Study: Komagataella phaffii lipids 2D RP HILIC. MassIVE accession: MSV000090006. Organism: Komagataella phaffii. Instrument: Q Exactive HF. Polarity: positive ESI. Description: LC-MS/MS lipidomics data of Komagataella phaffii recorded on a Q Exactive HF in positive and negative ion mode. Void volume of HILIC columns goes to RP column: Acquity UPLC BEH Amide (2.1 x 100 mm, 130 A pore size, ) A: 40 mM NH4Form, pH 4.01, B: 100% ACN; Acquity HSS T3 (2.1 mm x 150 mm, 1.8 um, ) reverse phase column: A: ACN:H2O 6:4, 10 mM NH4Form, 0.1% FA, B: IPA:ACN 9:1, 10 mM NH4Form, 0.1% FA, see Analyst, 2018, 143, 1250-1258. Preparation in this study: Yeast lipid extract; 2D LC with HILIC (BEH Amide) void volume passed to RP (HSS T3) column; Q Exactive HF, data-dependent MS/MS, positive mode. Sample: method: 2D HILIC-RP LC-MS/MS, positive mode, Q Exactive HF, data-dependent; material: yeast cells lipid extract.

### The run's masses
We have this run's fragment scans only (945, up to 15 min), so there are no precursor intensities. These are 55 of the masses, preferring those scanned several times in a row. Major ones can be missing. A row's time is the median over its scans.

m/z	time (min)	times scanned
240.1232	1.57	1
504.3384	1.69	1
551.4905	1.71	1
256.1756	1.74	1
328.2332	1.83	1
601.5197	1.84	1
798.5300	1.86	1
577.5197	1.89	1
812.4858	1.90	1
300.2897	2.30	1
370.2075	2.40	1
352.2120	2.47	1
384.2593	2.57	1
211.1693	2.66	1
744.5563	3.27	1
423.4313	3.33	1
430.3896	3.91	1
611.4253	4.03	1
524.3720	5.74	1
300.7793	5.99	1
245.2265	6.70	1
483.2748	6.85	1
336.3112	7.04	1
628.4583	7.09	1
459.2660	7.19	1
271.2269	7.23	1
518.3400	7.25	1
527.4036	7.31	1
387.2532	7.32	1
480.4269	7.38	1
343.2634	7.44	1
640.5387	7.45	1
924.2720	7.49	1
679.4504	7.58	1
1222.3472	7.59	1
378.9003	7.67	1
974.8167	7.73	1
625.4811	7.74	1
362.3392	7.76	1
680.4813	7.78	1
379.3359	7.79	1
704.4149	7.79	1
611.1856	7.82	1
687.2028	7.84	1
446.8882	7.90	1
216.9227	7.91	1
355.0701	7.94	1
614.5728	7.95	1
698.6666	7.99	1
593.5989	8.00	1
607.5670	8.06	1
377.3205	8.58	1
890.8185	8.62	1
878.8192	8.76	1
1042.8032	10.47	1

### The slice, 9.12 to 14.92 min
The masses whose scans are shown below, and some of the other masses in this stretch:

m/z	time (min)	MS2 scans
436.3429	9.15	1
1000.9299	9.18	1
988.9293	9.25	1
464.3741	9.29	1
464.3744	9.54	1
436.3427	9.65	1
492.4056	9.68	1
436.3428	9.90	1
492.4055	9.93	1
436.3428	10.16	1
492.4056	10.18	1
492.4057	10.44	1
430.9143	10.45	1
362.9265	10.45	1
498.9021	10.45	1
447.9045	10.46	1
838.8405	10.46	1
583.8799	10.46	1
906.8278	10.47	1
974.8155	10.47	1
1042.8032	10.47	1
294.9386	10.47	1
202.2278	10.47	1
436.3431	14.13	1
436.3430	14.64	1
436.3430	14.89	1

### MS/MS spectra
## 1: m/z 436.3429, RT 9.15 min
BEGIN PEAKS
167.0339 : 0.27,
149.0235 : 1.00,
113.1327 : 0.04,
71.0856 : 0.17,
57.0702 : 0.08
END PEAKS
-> Likely formula C26H42O4 ([M+NH4]+, ion C26H46NO4+). Confidence 0.93. Class: Benzene and substituted derivatives.
Annotated peaks: 167.0339 C8H7O4+; 149.0235 C8H5O3+; 113.1327 C8H17+; 71.0856 C5H11+; 57.0702 C4H9+
Possible structures for C26H42O4 [M+NH4]+ (probability): Dinonyl phthalate, CCCCCCCCCOC(=O)c1ccccc1C(=O)OCCCCCCCCC (11%); Octyl decyl phthalate, CCCCCCCCCCOC(=O)c1ccccc1C(=O)OCCCCCCCC (5%); 1-O-heptyl 2-O-undecyl benzene-1,2-dicarboxylate, CCCCCCCCCCCOC(=O)c1ccccc1C(=O)OCCCCCCC (4%); bis(2-ethylheptyl) benzene-1,2-dicarboxylate, CCCCCC(CC)COC(=O)c1ccccc1C(=O)OCC(CC)CCCCC (3%); not listed (77%)

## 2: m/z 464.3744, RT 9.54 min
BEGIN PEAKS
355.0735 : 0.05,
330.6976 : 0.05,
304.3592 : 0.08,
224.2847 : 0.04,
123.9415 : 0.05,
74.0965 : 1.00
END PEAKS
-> Ion formula probably C28H50NO4+. Confidence 0.85.
Annotated peaks: 74.0965 C4H12N+

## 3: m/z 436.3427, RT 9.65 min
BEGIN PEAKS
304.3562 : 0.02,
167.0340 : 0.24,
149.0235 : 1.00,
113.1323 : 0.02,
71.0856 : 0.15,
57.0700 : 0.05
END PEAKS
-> Likely formula C26H42O4 ([M+NH4]+, ion C26H46NO4+). Confidence 0.93. Class: Benzene and substituted derivatives.
Annotated peaks: 167.0340 C8H7O4+; 149.0235 C8H5O3+; 71.0856 C5H11+; 57.0700 C4H9+
Possible structures for C26H42O4 [M+NH4]+ (probability): Dinonyl phthalate, CCCCCCCCCOC(=O)c1ccccc1C(=O)OCCCCCCCCC (11%); Octyl decyl phthalate, CCCCCCCCCCOC(=O)c1ccccc1C(=O)OCCCCCCCC (5%); 1-O-heptyl 2-O-undecyl benzene-1,2-dicarboxylate, CCCCCCCCCCCOC(=O)c1ccccc1C(=O)OCCCCCCC (4%); bis(2-ethylheptyl) benzene-1,2-dicarboxylate, CCCCCC(CC)COC(=O)c1ccccc1C(=O)OCC(CC)CCCCC (3%); not listed (77%)

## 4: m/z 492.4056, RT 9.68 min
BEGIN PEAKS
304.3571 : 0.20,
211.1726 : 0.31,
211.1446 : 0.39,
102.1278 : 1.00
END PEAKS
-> Ion formula probably C30H54NO4+. Confidence 0.56.
Annotated peaks: 102.1278 C6H16N+

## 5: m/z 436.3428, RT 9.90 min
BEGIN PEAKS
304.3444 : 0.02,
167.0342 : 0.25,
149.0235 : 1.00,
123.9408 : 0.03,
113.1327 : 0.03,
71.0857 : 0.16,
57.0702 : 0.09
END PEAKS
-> Likely formula C26H42O4 ([M+NH4]+, ion C26H46NO4+). Confidence 0.93. Class: Benzene and substituted derivatives.
Annotated peaks: 167.0342 C8H7O4+; 149.0235 C8H5O3+; 71.0857 C5H11+; 57.0702 C4H9+
Possible structures for C26H42O4 [M+NH4]+ (probability): Dinonyl phthalate, CCCCCCCCCOC(=O)c1ccccc1C(=O)OCCCCCCCCC (11%); Octyl decyl phthalate, CCCCCCCCCCOC(=O)c1ccccc1C(=O)OCCCCCCCC (5%); 1-O-heptyl 2-O-undecyl benzene-1,2-dicarboxylate, CCCCCCCCCCCOC(=O)c1ccccc1C(=O)OCCCCCCC (4%); bis(2-ethylheptyl) benzene-1,2-dicarboxylate, CCCCCC(CC)COC(=O)c1ccccc1C(=O)OCC(CC)CCCCC (3%); not listed (77%)

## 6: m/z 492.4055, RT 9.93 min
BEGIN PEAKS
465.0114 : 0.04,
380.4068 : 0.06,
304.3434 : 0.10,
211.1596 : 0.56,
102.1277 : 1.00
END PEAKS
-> Ion formula probably C30H54NO4+. Confidence 0.62.
Annotated peaks: 102.1277 C6H16N+

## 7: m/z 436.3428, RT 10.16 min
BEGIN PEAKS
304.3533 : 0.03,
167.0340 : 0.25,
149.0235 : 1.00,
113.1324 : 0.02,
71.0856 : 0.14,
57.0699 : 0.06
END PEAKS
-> Likely formula C26H42O4 ([M+NH4]+, ion C26H46NO4+). Confidence 0.93.
Annotated peaks: 167.0340 C8H7O4+; 149.0235 C8H5O3+; 71.0856 C5H11+; 57.0699 C4H9+
Possible structures for C26H42O4 [M+NH4]+ (probability): Dinonyl phthalate, CCCCCCCCCOC(=O)c1ccccc1C(=O)OCCCCCCCCC (11%); Octyl decyl phthalate, CCCCCCCCCCOC(=O)c1ccccc1C(=O)OCCCCCCCC (5%); 1-O-heptyl 2-O-undecyl benzene-1,2-dicarboxylate, CCCCCCCCCCCOC(=O)c1ccccc1C(=O)OCCCCCCC (4%); bis(2-ethylheptyl) benzene-1,2-dicarboxylate, CCCCCC(CC)COC(=O)c1ccccc1C(=O)OCC(CC)CCCCC (3%); not listed (77%)

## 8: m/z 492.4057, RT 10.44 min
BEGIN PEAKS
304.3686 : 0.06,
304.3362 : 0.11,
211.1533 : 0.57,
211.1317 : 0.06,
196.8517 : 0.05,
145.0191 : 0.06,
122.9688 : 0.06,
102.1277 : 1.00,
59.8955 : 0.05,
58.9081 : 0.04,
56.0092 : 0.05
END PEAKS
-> Ion formula probably C30H54NO4+. Confidence 0.51.
Annotated peaks: 102.1277 C6H16N+
Possible structures for C30H50O4 [M+NH4]+ (probability): CC(C(O)CC(=O)C(C)(C)O)C1CCC2(C)C3=C(CCC12C)C1(C)CCC(O)C(C)(C)C1CC3 (12%); not listed (88%)

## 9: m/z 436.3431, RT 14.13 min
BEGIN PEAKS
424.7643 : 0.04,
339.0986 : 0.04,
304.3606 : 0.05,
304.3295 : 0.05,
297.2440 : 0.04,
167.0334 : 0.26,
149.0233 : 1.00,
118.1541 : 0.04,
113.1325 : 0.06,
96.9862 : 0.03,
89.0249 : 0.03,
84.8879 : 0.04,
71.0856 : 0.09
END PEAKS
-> Likely formula C26H42O4 ([M+NH4]+, ion C26H46NO4+). Confidence 0.91. Class: Benzene and substituted derivatives.
Annotated peaks: 297.2440 C18H33O3+; 167.0334 C8H7O4+; 149.0233 C8H5O3+; 113.1325 C8H17+; 71.0856 C5H11+
Possible structures for C26H42O4 [M+NH4]+ (probability): Dinonyl phthalate, CCCCCCCCCOC(=O)c1ccccc1C(=O)OCCCCCCCCC (11%); Octyl decyl phthalate, CCCCCCCCCCOC(=O)c1ccccc1C(=O)OCCCCCCCC (5%); 1-O-heptyl 2-O-undecyl benzene-1,2-dicarboxylate, CCCCCCCCCCCOC(=O)c1ccccc1C(=O)OCCCCCCC (4%); bis(2-ethylheptyl) benzene-1,2-dicarboxylate, CCCCCC(CC)COC(=O)c1ccccc1C(=O)OCC(CC)CCCCC (3%); not listed (77%)

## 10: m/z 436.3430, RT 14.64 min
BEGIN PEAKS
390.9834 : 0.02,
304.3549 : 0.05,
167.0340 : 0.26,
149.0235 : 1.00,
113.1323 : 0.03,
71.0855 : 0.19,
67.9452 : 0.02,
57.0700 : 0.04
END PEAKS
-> Likely formula C26H42O4 ([M+NH4]+, ion C26H46NO4+). Confidence 0.93. Class: Benzene and substituted derivatives.
Annotated peaks: 167.0340 C8H7O4+; 149.0235 C8H5O3+; 71.0855 C5H11+; 57.0700 C4H9+
Possible structures for C26H42O4 [M+NH4]+ (probability): Dinonyl phthalate, CCCCCCCCCOC(=O)c1ccccc1C(=O)OCCCCCCCCC (11%); Octyl decyl phthalate, CCCCCCCCCCOC(=O)c1ccccc1C(=O)OCCCCCCCC (5%); 1-O-heptyl 2-O-undecyl benzene-1,2-dicarboxylate, CCCCCCCCCCCOC(=O)c1ccccc1C(=O)OCCCCCCC (4%); bis(2-ethylheptyl) benzene-1,2-dicarboxylate, CCCCCC(CC)COC(=O)c1ccccc1C(=O)OCC(CC)CCCCC (3%); not listed (77%)

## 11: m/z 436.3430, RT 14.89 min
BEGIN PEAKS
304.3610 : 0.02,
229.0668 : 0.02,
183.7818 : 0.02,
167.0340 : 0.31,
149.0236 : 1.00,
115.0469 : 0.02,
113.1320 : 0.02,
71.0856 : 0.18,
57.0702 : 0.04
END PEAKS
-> Likely formula C26H42O4 ([M+NH4]+, ion C26H46NO4+). Confidence 0.93. Class: Benzene and substituted derivatives.
Annotated peaks: 167.0340 C8H7O4+; 149.0236 C8H5O3+; 71.0856 C5H11+; 57.0702 C4H9+
Possible structures for C26H42O4 [M+NH4]+ (probability): Dinonyl phthalate, CCCCCCCCCOC(=O)c1ccccc1C(=O)OCCCCCCCCC (11%); Octyl decyl phthalate, CCCCCCCCCCOC(=O)c1ccccc1C(=O)OCCCCCCCC (5%); 1-O-heptyl 2-O-undecyl benzene-1,2-dicarboxylate, CCCCCCCCCCCOC(=O)c1ccccc1C(=O)OCCCCCCC (4%); bis(2-ethylheptyl) benzene-1,2-dicarboxylate, CCCCCC(CC)COC(=O)c1ccccc1C(=O)OCC(CC)CCCCC (3%); not listed (77%)

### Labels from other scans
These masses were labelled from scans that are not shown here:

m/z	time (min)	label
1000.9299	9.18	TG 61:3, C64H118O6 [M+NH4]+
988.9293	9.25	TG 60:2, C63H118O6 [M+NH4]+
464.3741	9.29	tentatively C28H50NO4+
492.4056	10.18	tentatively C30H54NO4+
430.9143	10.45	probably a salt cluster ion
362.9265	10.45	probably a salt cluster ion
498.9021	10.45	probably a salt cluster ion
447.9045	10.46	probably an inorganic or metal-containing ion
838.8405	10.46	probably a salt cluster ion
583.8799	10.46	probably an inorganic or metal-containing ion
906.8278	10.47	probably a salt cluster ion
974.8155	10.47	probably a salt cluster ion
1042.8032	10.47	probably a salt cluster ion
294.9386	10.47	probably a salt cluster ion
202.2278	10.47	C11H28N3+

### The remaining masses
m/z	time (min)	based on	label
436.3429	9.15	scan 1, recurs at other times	probably C26H42O4 [M+NH4]+ (perhaps background, or a peak's tail)
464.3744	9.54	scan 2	tentatively C28H50NO4+
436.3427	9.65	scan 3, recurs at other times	probably C26H42O4 [M+NH4]+ (perhaps background, or a peak's tail)
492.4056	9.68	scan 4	tentatively C30H54NO4+
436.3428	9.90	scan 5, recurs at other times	probably C26H42O4 [M+NH4]+ (perhaps background, or a peak's tail)
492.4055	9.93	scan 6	tentatively C30H54NO4+
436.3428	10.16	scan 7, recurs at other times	probably C26H42O4 [M+NH4]+ (perhaps background, or a peak's tail)
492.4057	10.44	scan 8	tentatively C30H54NO4+
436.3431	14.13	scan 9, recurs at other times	probably C26H42O4 [M+NH4]+ (perhaps background, or a peak's tail)
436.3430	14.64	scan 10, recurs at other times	probably C26H42O4 [M+NH4]+ (perhaps background, or a peak's tail)
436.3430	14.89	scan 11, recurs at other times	probably C26H42O4 [M+NH4]+ (perhaps background, or a peak's tail)